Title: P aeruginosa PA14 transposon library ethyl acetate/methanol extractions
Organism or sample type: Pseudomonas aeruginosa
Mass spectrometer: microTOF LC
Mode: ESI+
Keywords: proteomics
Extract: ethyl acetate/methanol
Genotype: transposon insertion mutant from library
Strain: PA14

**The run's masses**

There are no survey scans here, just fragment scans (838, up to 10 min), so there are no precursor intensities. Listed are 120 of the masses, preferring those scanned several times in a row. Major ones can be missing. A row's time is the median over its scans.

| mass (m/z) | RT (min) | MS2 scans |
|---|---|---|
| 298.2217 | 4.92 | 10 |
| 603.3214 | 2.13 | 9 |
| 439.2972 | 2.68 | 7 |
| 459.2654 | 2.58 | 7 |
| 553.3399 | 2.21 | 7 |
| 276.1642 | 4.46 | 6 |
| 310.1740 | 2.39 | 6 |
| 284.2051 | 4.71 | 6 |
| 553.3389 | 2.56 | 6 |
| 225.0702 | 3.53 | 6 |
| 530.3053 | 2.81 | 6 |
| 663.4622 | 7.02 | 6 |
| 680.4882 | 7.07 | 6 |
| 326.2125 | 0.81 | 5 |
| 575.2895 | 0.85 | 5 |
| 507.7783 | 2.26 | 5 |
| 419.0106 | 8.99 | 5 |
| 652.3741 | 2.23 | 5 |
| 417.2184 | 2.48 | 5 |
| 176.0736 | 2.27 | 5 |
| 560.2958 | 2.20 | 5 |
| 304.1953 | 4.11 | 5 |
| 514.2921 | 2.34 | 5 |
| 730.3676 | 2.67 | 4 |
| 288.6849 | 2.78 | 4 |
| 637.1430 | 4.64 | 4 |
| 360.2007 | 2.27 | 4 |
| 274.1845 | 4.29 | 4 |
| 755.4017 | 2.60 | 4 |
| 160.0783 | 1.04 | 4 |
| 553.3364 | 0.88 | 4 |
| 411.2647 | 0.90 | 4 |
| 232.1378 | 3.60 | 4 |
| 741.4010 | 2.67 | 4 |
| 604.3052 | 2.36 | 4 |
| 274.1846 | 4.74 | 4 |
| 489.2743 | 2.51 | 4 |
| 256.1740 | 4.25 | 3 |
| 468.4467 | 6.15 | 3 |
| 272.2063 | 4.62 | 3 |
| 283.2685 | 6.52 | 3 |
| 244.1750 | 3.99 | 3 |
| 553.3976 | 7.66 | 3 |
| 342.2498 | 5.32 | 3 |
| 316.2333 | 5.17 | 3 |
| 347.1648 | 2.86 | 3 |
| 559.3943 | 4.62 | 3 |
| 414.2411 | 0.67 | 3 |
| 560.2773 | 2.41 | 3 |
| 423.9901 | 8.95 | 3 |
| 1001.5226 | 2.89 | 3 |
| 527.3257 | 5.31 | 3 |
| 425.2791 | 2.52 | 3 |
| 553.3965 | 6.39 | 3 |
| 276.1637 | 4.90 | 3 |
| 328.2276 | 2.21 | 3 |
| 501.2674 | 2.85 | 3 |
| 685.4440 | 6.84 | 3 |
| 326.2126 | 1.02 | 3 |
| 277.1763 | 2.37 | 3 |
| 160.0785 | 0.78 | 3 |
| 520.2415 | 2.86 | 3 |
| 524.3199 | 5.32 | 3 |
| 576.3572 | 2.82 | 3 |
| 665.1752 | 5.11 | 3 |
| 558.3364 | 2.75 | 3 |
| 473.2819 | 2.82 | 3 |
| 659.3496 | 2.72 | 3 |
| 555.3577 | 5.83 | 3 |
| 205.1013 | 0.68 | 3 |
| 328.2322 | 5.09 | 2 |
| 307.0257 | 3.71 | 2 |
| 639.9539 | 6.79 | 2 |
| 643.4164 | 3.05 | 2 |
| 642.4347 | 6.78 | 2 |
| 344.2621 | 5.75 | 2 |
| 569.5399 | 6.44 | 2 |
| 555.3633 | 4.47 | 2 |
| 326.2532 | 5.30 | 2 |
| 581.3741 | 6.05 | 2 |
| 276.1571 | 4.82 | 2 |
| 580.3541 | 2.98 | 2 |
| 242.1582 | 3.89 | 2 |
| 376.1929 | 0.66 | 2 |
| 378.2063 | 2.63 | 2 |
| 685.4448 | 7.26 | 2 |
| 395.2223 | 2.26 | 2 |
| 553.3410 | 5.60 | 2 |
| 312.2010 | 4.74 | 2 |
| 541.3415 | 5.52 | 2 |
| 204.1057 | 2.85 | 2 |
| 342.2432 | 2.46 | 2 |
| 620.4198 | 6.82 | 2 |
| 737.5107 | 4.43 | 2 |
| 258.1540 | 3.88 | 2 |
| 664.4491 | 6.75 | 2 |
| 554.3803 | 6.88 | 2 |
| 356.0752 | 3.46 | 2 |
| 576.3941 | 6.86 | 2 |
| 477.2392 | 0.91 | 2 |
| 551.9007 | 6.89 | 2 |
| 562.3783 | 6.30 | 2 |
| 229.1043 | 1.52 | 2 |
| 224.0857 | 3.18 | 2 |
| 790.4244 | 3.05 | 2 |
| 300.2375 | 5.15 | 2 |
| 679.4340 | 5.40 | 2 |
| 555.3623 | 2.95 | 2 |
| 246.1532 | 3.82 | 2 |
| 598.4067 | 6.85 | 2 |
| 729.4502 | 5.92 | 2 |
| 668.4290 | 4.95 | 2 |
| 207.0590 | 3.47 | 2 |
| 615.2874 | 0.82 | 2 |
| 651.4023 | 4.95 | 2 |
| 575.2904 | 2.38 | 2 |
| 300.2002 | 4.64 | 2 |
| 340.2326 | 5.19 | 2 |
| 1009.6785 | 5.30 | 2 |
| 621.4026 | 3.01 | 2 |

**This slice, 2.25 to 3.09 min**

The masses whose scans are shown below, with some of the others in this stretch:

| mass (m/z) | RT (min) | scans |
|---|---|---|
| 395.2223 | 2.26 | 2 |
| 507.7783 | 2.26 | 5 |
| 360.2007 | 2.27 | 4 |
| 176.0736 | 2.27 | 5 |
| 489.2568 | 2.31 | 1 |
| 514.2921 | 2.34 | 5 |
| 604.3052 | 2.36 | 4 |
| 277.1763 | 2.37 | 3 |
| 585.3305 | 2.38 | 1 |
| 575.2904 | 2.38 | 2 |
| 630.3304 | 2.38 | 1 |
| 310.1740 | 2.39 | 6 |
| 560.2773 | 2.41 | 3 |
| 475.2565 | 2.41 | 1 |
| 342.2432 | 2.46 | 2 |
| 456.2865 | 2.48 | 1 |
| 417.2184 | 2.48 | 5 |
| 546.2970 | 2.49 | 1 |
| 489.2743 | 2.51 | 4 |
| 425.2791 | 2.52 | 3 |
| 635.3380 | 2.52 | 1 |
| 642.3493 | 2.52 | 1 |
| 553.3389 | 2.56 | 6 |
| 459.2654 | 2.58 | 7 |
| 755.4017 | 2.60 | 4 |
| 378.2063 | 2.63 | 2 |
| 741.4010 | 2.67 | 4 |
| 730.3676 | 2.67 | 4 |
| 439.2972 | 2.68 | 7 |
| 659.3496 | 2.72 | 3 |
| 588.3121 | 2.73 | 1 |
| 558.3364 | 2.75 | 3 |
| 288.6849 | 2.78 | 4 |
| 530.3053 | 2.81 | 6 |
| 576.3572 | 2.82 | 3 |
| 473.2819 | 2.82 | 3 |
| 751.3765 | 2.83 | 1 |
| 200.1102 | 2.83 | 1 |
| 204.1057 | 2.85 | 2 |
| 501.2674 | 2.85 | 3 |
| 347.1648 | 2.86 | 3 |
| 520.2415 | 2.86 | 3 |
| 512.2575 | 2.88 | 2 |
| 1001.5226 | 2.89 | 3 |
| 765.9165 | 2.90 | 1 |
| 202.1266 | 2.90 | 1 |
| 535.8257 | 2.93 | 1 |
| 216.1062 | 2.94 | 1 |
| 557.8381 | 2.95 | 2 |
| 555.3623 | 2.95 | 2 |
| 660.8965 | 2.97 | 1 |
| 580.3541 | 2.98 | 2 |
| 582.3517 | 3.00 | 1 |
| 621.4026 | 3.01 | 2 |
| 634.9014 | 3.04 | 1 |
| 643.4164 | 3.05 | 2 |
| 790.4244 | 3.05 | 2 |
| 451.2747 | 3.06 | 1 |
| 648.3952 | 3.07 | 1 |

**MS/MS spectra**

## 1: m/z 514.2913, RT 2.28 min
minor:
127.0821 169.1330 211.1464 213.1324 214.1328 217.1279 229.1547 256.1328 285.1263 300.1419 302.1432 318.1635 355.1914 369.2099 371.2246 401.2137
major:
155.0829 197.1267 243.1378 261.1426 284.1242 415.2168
Likely formula C23H39N5O8 ([M+H]+, ion C23H40N5O8+). A better scan would help confirm this.
Fragment ions: 415.2168 C18H31N4O7+ (loss of C5H9NO) | 284.1242 C12H18N3O5+ | 261.1426 C11H21N2O5+ | 256.1328 C16H18NO2+ | 243.1378 C16H19O2+ | 229.1547 C11H21N2O3+ | 217.1279 C8H17N4O3+ | 214.1328 C13H16N3+ | 213.1324 C9H17N4O2+ | 169.1330 C9H17N2O+ | 155.0829 C7H11N2O2+

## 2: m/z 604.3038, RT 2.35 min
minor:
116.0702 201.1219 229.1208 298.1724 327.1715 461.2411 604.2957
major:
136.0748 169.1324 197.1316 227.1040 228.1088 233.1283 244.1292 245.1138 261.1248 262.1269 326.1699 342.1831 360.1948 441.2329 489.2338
[M+H]+ of C29H41N5O9; a weak lead is beta-casochemotide-1, CC(C)C(NC(=O)C1CCCN1C(=O)C(N)Cc1ccc(O)cc1)C(=O)NC(CCC(=O)O)C(=O)N1CCCC1C(=O)O or something close to it. Likely class: Polypeptides. A better scan would help confirm this.
Fragment ions: 604.2957 precursor | 489.2338 C24H33N4O7+ | 298.1724 C9H24N5O6+ | 245.1138 C10H17N2O5+ | 244.1292 C10H18N3O4+ | 233.1283 C13H17N2O2+ | 197.1316 C15H17+ | 169.1324 C9H17N2O+ | 136.0748 C8H10NO+ | 116.0702 C5H10NO2+

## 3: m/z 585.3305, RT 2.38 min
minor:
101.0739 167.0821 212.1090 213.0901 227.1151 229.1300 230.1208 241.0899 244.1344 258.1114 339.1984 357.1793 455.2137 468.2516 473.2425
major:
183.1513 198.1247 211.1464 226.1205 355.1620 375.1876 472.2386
Likely formula C26H44N6O9 ([M+H]+, ion C26H45N6O9+). A better scan would help confirm this.
Fragment ions: 357.1793 C15H25N4O6+ | 355.1620 C15H23N4O6+ | 244.1344 C15H18NO2+ | 229.1300 C9H17N4O3+ | 212.1090 C14H14NO+ | 198.1247 C9H16N3O2+ | 183.1513 C10H19N2O+ | 167.0821 C8H11N2O2+

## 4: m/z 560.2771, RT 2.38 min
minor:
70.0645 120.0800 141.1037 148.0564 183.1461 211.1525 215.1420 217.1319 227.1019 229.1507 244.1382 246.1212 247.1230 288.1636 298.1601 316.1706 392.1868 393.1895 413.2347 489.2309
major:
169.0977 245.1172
Likely CC(N)C(=O)N1CCCC1C(=O)NC(Cc1ccccc1)C(=O)N1CCCC1C(=O)NC(CCC(=O)O)C(=O)O or a close isomer (C27H37N5O8, [M+H]+).
Fragment ions: 392.1868 C24H26NO4+ | 288.1636 C11H22N5O4+ | 245.1172 C15H17O3+ | 169.0977 C8H13N2O2+ | 141.1037 C7H13N2O+ | 120.0800 C8H10N+ | 70.0645 C4H8N+

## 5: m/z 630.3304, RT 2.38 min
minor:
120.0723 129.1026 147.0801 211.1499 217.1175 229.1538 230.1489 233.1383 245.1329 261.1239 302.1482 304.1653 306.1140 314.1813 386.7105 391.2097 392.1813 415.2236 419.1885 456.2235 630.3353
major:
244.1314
Likely formula C30H43N7O8 ([M+H]+, ion C30H44N7O8+). A better scan would help confirm this.
Fragment ions: 304.1653 C16H22N3O3+ | 261.1239 C14H17N2O3+ | 230.1489 C10H20N3O3+ | 229.1538 C11H21N2O3+ | 147.0801 C10H11O+ | 129.1026 C6H13N2O+
Candidates for C30H43N7O8 [M+H]+, with the chance of each: NCCCCC(NC(=O)C1CCC(=O)N1)C(=O)NC(Cc1ccccc1)C(=O)N1CCCC1C(=O)NC(CCC(N)=O)C(=O)O (in silico) 0.13 | none of these 0.87

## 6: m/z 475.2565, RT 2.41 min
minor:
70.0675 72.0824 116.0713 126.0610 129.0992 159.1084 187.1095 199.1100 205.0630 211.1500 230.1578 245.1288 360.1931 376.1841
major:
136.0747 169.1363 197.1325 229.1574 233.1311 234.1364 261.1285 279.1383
Likely formula C24H34N4O6 ([M+H]+, ion C24H35N4O6+). A better scan would help confirm this.
Fragment ions: 376.1841 C19H26N3O5+ (loss of C5H9NO) | 360.1931 C19H26N3O4+ | 279.1383 C19H19O2+ | 261.1285 C19H17O+ | 245.1288 C14H17N2O2+ | 229.1574 C16H21O+ | 211.1500 C16H19+ | 197.1325 C15H17+ | 136.0747 C8H10NO+ | 116.0713 C5H10NO2+ | 72.0824 C4H10N+
Candidates for C24H34N4O6 [M+H]+, with the chance of each: CC(C)C(N)C(=O)N1CCCC1C(=O)NC(Cc1ccc(O)cc1)C(=O)N1CCCC1C(=O)O (in silico) 0.15 | none of these 0.85

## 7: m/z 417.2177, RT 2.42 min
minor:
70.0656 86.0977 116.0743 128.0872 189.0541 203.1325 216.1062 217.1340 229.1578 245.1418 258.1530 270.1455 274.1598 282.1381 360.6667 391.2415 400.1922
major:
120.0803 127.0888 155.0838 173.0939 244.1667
Likely formula C21H28N4O5 ([M+H]+, ion C21H29N4O5+). Likely class: Polypeptides. A better scan would help confirm this.
Fragment ions: 274.1598 C20H20N+ | 270.1455 C12H20N3O4+ | 245.1418 C13H17N4O+ | 229.1578 C16H21O+ | 217.1340 C13H17N2O+ | 189.0541 C11H9O3+ | 155.0838 C12H11+ | 120.0803 C8H10N+ | 86.0977 C5H12N+ | 70.0656 C4H8N+
Candidates for C21H28N4O5 [M+H]+, with the chance of each: NCC(=O)N1CCCC1C(=O)NC(Cc1ccccc1)C(=O)N1CCCC1C(=O)O (in silico) 0.12 | none of these 0.88

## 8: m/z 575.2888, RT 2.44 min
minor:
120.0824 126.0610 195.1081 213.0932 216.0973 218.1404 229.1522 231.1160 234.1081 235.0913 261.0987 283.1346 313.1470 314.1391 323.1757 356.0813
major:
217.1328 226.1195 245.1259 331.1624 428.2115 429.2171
Likely NC(=O)CCC(NC(=O)C1CCCN1C(=O)C1CCCN1C(=O)C(N)Cc1ccccc1)C(=O)NC(CO)C(=O)O or a close isomer (C27H38N6O8, [M+H]+). Likely class: Polypeptides. A better scan would help confirm this.
Fragment ions: 356.0813 C12H14N5O8+ | 234.1081 C8H16N3O5+ | 231.1160 C18H15+ | 229.1522 C11H21N2O3+ | 226.1195 C10H16N3O3+ | 217.1328 C13H17N2O+ | 216.0973 C8H14N3O4+ | 195.1081 C5H15N4O4+ | 120.0824 C8H10N+

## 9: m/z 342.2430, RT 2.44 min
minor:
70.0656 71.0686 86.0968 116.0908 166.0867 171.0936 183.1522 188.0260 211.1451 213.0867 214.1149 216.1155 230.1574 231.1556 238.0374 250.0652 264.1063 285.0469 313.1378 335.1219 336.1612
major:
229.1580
Likely formula C17H31N3O4 ([M+H]+, ion C17H32N3O4+). A better scan would help confirm this.
Fragment ions: 229.1580 C16H21O+ | 86.0968 C5H12N+ | 70.0656 C4H8N+
Candidates for C17H31N3O4 [M+H]+, with the chance of each: diprotin A, CCC(C)C(N)C(=O)N1CCCC1C(=O)NC(C(=O)O)C(C)CC 0.29 | CCC(C)C(N)C(=O)N1CCC(C(=O)NC(C(=O)O)C(C)C)CC1 0.07 | CC(C)CC(N)C(=O)N1CCC(C(=O)NC(C(=O)O)C(C)C)CC1 0.04 | Ile-Pro-Leu, CCC(C)C(N)C(=O)N1CCCC1C(=O)NC(CC(C)C)C(=O)O 0.03 | none of these 0.57

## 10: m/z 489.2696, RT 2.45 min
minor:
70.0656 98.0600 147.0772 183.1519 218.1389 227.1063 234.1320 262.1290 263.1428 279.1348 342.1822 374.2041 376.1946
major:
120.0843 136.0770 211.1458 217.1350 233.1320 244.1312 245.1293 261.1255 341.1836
[M+H]+ of C25H36N4O6; a weak lead is CC(C)CC(N)C(=O)N1CCCC1C(=O)NC(Cc1ccc(O)cc1)C(=O)N1CCCC1C(=O)O or something close to it. Likely class: Polypeptides. A better scan would help confirm this.
Fragment ions: 376.1946 C24H26NO3+ | 374.2041 C20H28N3O4+ | 263.1428 C19H19O+ | 245.1293 C14H17N2O2+ | 234.1320 C10H20NO5+ | 233.1320 C18H17+ | 227.1063 C15H15O2+ | 217.1350 C13H17N2O+ | 147.0772 C5H11N2O3+ | 136.0770 C8H10NO+ | 98.0600 C5H8NO+ | 70.0656 C4H8N+
Candidates for C25H36N4O6 [M+H]+, with the chance of each: CC(C)CC(N)C(=O)N1CCCC1C(=O)NC(Cc1ccc(O)cc1)C(=O)N1CCCC1C(=O)O 0.30 | CCC(C)C(N)C(=O)N1CCCC1C(=O)NC(Cc1ccc(O)cc1)C(=O)N1CCCC1C(=O)O (in silico) 0.05 | none of these 0.65

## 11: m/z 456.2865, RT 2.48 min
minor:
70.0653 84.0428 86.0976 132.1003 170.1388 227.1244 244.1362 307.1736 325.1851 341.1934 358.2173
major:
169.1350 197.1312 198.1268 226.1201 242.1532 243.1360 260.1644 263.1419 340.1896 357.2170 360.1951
Likely formula C21H37N5O6 ([M+H]+, ion C21H38N5O6+). A better scan would help confirm this.
Fragment ions: 360.1951 C19H26N3O4+ | 325.1851 C15H25N4O4+ | 260.1644 C16H22NO2+ | 242.1532 C16H20NO+ | 198.1268 C14H16N+ | 197.1312 C15H17+ | 169.1350 C9H17N2O+ | 86.0976 C5H12N+ | 70.0653 C4H8N+
Candidates for C21H37N5O6 [M+H]+, with the chance of each: CC(C)CC(NC(=O)C(CCC(N)=O)NC(=O)C1CCCN1C(=O)C(N)C(C)C)C(=O)O (in silico) 0.12 | CCC(C)C(NC(=O)C(CCC(N)=O)NC(=O)C1CCCN1C(=O)C(N)C(C)C)C(=O)O (in silico) 0.04 | none of these 0.84

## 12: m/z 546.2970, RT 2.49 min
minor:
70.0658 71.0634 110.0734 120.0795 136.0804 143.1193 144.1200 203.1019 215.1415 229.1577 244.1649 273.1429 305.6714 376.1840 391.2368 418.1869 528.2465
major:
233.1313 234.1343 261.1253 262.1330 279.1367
Ion formula probably C27H40N5O7+. A better scan would help confirm this.
Fragment ions: 418.1869 C22H28NO7+ | 262.1330 C17H16N3+ | 244.1649 C11H22N3O3+ | 233.1313 C18H17+ | 229.1577 C16H21O+ | 203.1019 C8H15N2O4+ | 143.1193 C7H15N2O+ | 120.0795 C8H10N+ | 70.0658 C4H8N+
Candidates for C27H39N5O7 [M+H]+, with the chance of each: CC(N)C(=O)NC(C(=O)N1CCCC1C(=O)NC(Cc1ccc(O)cc1)C(=O)N1CCCC1C(=O)O)C(C)C 0.39 | none of these 0.61

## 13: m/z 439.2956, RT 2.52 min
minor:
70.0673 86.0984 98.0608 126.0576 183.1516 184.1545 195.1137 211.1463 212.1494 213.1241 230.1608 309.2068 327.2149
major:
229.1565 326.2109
Likely formula C22H38N4O5 ([M+H]+, ion C22H39N4O5+). A better scan would help confirm this.
Fragment ions: 213.1241 C10H17N2O3+ | 98.0608 C5H8NO+

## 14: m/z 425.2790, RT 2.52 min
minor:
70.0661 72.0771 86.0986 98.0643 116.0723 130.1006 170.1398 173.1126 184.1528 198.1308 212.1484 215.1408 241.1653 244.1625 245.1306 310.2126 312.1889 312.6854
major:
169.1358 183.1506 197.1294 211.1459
Likely formula C21H36N4O5 ([M+H]+, ion C21H37N4O5+). A better scan would help confirm this.
Fragment ions: 312.1889 C15H26N3O4+ | 310.2126 C16H28N3O3+ | 241.1653 C11H21N4O2+ | 197.1294 C10H17N2O2+ | 183.1506 C10H19N2O+ | 116.0723 C5H10NO2+ | 70.0661 C4H8N+
Candidates for C21H36N4O5 [M+H]+, with the chance of each: CC(C)CC(N)C(=O)N1CCCC1C(=O)NC(C(=O)N1CCCC1C(=O)O)C(C)C (in silico) 0.12 | CCC(C)C(N)C(=O)N1CCCC1C(=O)NC(C(=O)N1CCCC1C(=O)O)C(C)C (in silico) 0.04 | none of these 0.84

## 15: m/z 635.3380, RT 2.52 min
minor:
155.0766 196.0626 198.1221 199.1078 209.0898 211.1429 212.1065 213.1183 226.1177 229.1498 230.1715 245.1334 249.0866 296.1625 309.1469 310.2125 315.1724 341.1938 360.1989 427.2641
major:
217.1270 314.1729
Ion formula probably C30H47N6O9+. A better scan would help confirm this.
Fragment ions: 310.2125 C16H28N3O3+ | 226.1177 C10H16N3O3+ | 217.1270 C8H17N4O3+ | 213.1183 C5H17N4O5+ | 212.1065 C14H14NO+ | 211.1429 C11H19N2O2+ | 199.1078 C9H15N2O3+

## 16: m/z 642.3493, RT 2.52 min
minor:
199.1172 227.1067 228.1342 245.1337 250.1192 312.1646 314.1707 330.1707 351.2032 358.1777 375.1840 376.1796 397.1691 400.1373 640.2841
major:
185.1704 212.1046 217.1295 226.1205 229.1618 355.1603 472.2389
Ion formula probably C28H48N7O10+. A better scan would help confirm this.
Fragment ions: 400.1373 C16H22N3O9+ | 250.1192 C12H16N3O3+ | 228.1342 C10H18N3O3+ | 227.1067 C15H15O2+ | 217.1295 C8H17N4O3+

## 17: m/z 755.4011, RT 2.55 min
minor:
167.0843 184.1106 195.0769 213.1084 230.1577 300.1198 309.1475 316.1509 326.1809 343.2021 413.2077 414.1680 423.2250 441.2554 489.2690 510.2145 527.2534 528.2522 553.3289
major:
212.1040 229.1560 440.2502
Likely formula C33H54N8O12 ([M+H]+, ion C33H55N8O12+).
Fragment ions: 212.1040 C9H14N3O3+ | 195.0769 C9H11N2O3+ | 184.1106 C13H14N+ | 167.0843 C13H11+

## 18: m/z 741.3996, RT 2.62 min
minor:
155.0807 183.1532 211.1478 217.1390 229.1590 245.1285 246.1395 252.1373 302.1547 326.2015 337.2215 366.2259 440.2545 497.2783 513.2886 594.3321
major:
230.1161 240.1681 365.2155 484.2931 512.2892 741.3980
[M+H]+ of C36H52N8O9; a weak lead is CCC(C)C(NC(=O)C1CCCN1C(=O)CNC(=O)C1CCCN1C(=O)C(N)Cc1ccccc1)C(=O)N1CCCC1C(=O)NC(CC(N)=O)C(=O)O or something close to it. A better scan would help confirm this.
Fragment ions: 741.3980 precursor | 326.2015 C11H28N5O6+ | 252.1373 C17H18NO+ | 229.1590 C16H21O+ | 217.1390 C7H17N6O2+ | 211.1478 C16H19+ | 155.0807 C7H11N2O2+

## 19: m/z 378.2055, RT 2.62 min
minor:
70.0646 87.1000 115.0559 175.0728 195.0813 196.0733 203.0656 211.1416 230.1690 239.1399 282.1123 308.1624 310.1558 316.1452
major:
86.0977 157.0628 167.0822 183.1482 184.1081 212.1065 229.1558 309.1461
Ion formula probably C19H28N3O5+. A better scan would help confirm this.
Fragment ions: 310.1558 C18H20N3O2+ | 309.1461 C15H21N2O5+ (loss of C4H7N) | 308.1624 C15H22N3O4+ (loss of C4H6O) | 282.1123 C17H16NO3+ | 239.1399 C12H19N2O3+ | 229.1558 C11H21N2O3+ | 212.1065 C14H14NO+ | 211.1416 C11H19N2O2+ | 203.0656 C7H11N2O5+ | 195.0813 C14H11O+ | 184.1081 C8H14N3O2+ | 183.1482 C10H19N2O+ | 175.0728 C6H11N2O4+ | 167.0822 C8H11N2O2+ | 115.0559 C9H7+ | 86.0977 C5H12N+ | 70.0646 C4H8N+

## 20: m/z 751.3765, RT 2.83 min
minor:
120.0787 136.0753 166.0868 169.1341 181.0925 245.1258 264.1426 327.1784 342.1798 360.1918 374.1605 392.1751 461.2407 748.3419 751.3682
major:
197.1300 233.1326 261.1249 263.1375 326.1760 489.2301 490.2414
Likely CC(C)C(NC(=O)C1CCCN1C(=O)C(N)Cc1ccc(O)cc1)C(=O)NC(CCC(=O)O)C(=O)N1CCCC1C(=O)NC(Cc1ccccc1)C(=O)O or a close isomer (C38H50N6O10, [M+H]+).
Fragment ions: 751.3682 precursor | 326.1760 C20H24NO3+ | 233.1326 C18H17+ | 197.1300 C10H17N2O2+ | 181.0925 C4H13N4O4+ | 169.1341 C9H17N2O+ | 166.0868 C9H12NO2+ | 136.0753 C8H10NO+

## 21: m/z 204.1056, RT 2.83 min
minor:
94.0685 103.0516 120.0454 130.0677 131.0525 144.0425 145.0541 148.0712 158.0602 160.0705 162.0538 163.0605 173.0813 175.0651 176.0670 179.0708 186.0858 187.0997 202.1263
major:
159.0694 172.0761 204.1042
Probably not a sample metabolite as such: calcium adduct ion, CaC11H18N+.

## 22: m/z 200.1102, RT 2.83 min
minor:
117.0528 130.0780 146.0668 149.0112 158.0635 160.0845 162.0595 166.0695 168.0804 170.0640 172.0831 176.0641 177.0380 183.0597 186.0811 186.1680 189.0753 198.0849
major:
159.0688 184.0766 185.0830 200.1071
Probably not a sample metabolite as such: calcium adduct ion, CaC9H20O2+.

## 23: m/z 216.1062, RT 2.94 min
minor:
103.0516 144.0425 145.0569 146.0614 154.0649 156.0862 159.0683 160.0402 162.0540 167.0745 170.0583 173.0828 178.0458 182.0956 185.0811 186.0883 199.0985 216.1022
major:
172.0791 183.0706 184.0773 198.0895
Probably not a sample metabolite as such: calcium adduct ion, CaC12H18N+. A better scan would help confirm this.

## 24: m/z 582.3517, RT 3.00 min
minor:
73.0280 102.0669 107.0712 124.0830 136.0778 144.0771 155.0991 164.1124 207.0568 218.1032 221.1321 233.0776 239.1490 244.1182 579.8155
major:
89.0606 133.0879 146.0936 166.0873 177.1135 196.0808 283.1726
Ion formula probably C24H54NO14+. What was isolated is the M+2 isotope of that ion.

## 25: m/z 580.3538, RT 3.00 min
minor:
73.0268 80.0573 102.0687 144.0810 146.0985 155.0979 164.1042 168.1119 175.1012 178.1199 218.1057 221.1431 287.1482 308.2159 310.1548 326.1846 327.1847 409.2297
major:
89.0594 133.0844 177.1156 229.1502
Ion formula C24H54NO14+; adduct and structure open. A better scan would help confirm this.
Fragment ions: 287.1482 C14H23O6+ | 133.0844 C6H13O3+ | 89.0594 C4H9O2+ | 73.0268 C3H5O2+

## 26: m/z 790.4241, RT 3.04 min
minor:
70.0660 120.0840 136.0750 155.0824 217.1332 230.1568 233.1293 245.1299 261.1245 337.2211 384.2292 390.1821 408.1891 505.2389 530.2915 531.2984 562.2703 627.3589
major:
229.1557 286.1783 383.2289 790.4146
Likely CCC(C)C(NC(=O)C1CCCN1C(=O)CNC(=O)C1CCCN1C(=O)C(Cc1ccccc1)NC(=O)C1CCCN1C(=O)C(N)Cc1ccc(O)cc1)C(=O)O or a close isomer (C41H55N7O9, [M+H]+).
Fragment ions: 790.4146 precursor | 233.1293 C13H17N2O2+ | 229.1557 C11H21N2O3+ | 217.1332 C13H17N2O+ | 155.0824 C7H11N2O2+ | 136.0750 C8H10NO+

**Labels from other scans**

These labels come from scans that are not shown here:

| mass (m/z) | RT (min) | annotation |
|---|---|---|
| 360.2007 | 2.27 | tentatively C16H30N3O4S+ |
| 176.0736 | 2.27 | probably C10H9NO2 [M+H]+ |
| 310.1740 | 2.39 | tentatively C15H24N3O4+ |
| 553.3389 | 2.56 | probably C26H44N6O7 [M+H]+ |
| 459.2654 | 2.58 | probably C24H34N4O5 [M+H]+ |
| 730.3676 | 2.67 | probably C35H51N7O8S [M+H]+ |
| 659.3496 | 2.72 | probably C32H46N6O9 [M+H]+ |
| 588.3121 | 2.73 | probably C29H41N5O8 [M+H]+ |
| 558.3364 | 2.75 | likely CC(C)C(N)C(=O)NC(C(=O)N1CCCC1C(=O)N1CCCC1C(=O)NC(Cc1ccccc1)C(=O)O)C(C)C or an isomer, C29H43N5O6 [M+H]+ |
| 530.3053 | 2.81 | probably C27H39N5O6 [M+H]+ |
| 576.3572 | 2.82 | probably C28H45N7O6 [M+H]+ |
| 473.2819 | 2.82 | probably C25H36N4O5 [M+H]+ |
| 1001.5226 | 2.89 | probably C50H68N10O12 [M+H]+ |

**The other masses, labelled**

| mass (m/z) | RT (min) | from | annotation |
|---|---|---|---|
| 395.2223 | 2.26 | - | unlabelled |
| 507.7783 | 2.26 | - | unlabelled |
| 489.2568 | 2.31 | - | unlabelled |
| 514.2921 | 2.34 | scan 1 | probably C23H39N5O8 [M+H]+ |
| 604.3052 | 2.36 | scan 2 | tentatively beta-casochemotide-1 or an isomer, C29H41N5O9 [M+H]+ |
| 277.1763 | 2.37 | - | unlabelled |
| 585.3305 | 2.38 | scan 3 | probably C26H44N6O9 [M+H]+ |
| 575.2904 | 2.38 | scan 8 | likely NC(=O)CCC(NC(=O)C1CCCN1C(=O)C1CCCN1C(=O)C(N)Cc1ccccc1)C(=O)NC(CO)C(=O)O or an isomer, C27H38N6O8 [M+H]+ |
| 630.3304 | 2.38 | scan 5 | probably C30H43N7O8 [M+H]+ |
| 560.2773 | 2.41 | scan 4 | likely CC(N)C(=O)N1CCCC1C(=O)NC(Cc1ccccc1)C(=O)N1CCCC1C(=O)NC(CCC(=O)O)C(=O)O or an isomer, C27H37N5O8 [M+H]+ |
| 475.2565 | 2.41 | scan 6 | probably C24H34N4O6 [M+H]+ |
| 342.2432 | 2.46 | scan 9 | probably C17H31N3O4 [M+H]+ |
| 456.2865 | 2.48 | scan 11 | probably C21H37N5O6 [M+H]+ |
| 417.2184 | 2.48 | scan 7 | probably C21H28N4O5 [M+H]+ |
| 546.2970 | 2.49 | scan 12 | tentatively C27H40N5O7+ |
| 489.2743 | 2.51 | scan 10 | tentatively CC(C)CC(N)C(=O)N1CCCC1C(=O)NC(Cc1ccc(O)cc1)C(=O)N1CCCC1C(=O)O or an isomer, C25H36N4O6 [M+H]+ |
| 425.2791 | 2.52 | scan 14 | probably C21H36N4O5 [M+H]+ |
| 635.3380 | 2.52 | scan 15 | tentatively C30H47N6O9+ |
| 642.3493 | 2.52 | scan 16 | tentatively C28H48N7O10+ |
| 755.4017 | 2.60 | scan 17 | probably C33H54N8O12 [M+H]+ |
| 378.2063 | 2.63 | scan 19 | tentatively C19H28N3O5+ |
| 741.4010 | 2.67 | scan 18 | tentatively CCC(C)C(NC(=O)C1CCCN1C(=O)CNC(=O)C1CCCN1C(=O)C(N)Cc1ccccc1)C(=O)N1CCCC1C(=O)NC(CC(N)=O)C(=O)O or an isomer, C36H52N8O9 [M+H]+ |
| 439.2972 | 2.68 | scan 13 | probably C22H38N4O5 [M+H]+ |
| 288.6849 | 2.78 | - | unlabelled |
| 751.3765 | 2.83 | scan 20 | likely CC(C)C(NC(=O)C1CCCN1C(=O)C(N)Cc1ccc(O)cc1)C(=O)NC(CCC(=O)O)C(=O)N1CCCC1C(=O)NC(Cc1ccccc1)C(=O)O or an isomer, C38H50N6O10 [M+H]+ |
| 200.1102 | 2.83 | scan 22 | probably a calcium adduct ion |
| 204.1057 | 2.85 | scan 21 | probably a calcium adduct ion |
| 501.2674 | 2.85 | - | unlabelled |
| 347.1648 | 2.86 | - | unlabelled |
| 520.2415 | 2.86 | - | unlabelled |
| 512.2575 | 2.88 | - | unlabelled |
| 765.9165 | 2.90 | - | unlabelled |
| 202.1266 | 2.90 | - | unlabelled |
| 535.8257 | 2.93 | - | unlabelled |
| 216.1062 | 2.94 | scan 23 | probably a calcium adduct ion |
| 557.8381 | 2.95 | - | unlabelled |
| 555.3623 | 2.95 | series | probably an ethoxylated polymer, one of a series 44.026 Da apart in neutral mass |
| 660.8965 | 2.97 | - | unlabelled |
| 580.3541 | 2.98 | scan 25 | probably C24H54NO14+ |
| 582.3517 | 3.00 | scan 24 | perhaps an isotope peak of C24H54NO14+ |
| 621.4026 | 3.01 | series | probably an ethoxylated polymer, one of a series 44.026 Da apart in neutral mass |
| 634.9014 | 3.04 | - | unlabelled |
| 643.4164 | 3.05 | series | probably an ethoxylated polymer, one of a series 44.026 Da apart in neutral mass |
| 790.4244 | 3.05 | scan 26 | likely CCC(C)C(NC(=O)C1CCCN1C(=O)CNC(=O)C1CCCN1C(=O)C(Cc1ccccc1)NC(=O)C1CCCN1C(=O)C(N)Cc1ccc(O)cc1)C(=O)O or an isomer, C41H55N7O9 [M+H]+ |
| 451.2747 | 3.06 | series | probably an ethoxylated polymer, one of a series 44.026 Da apart in neutral mass |
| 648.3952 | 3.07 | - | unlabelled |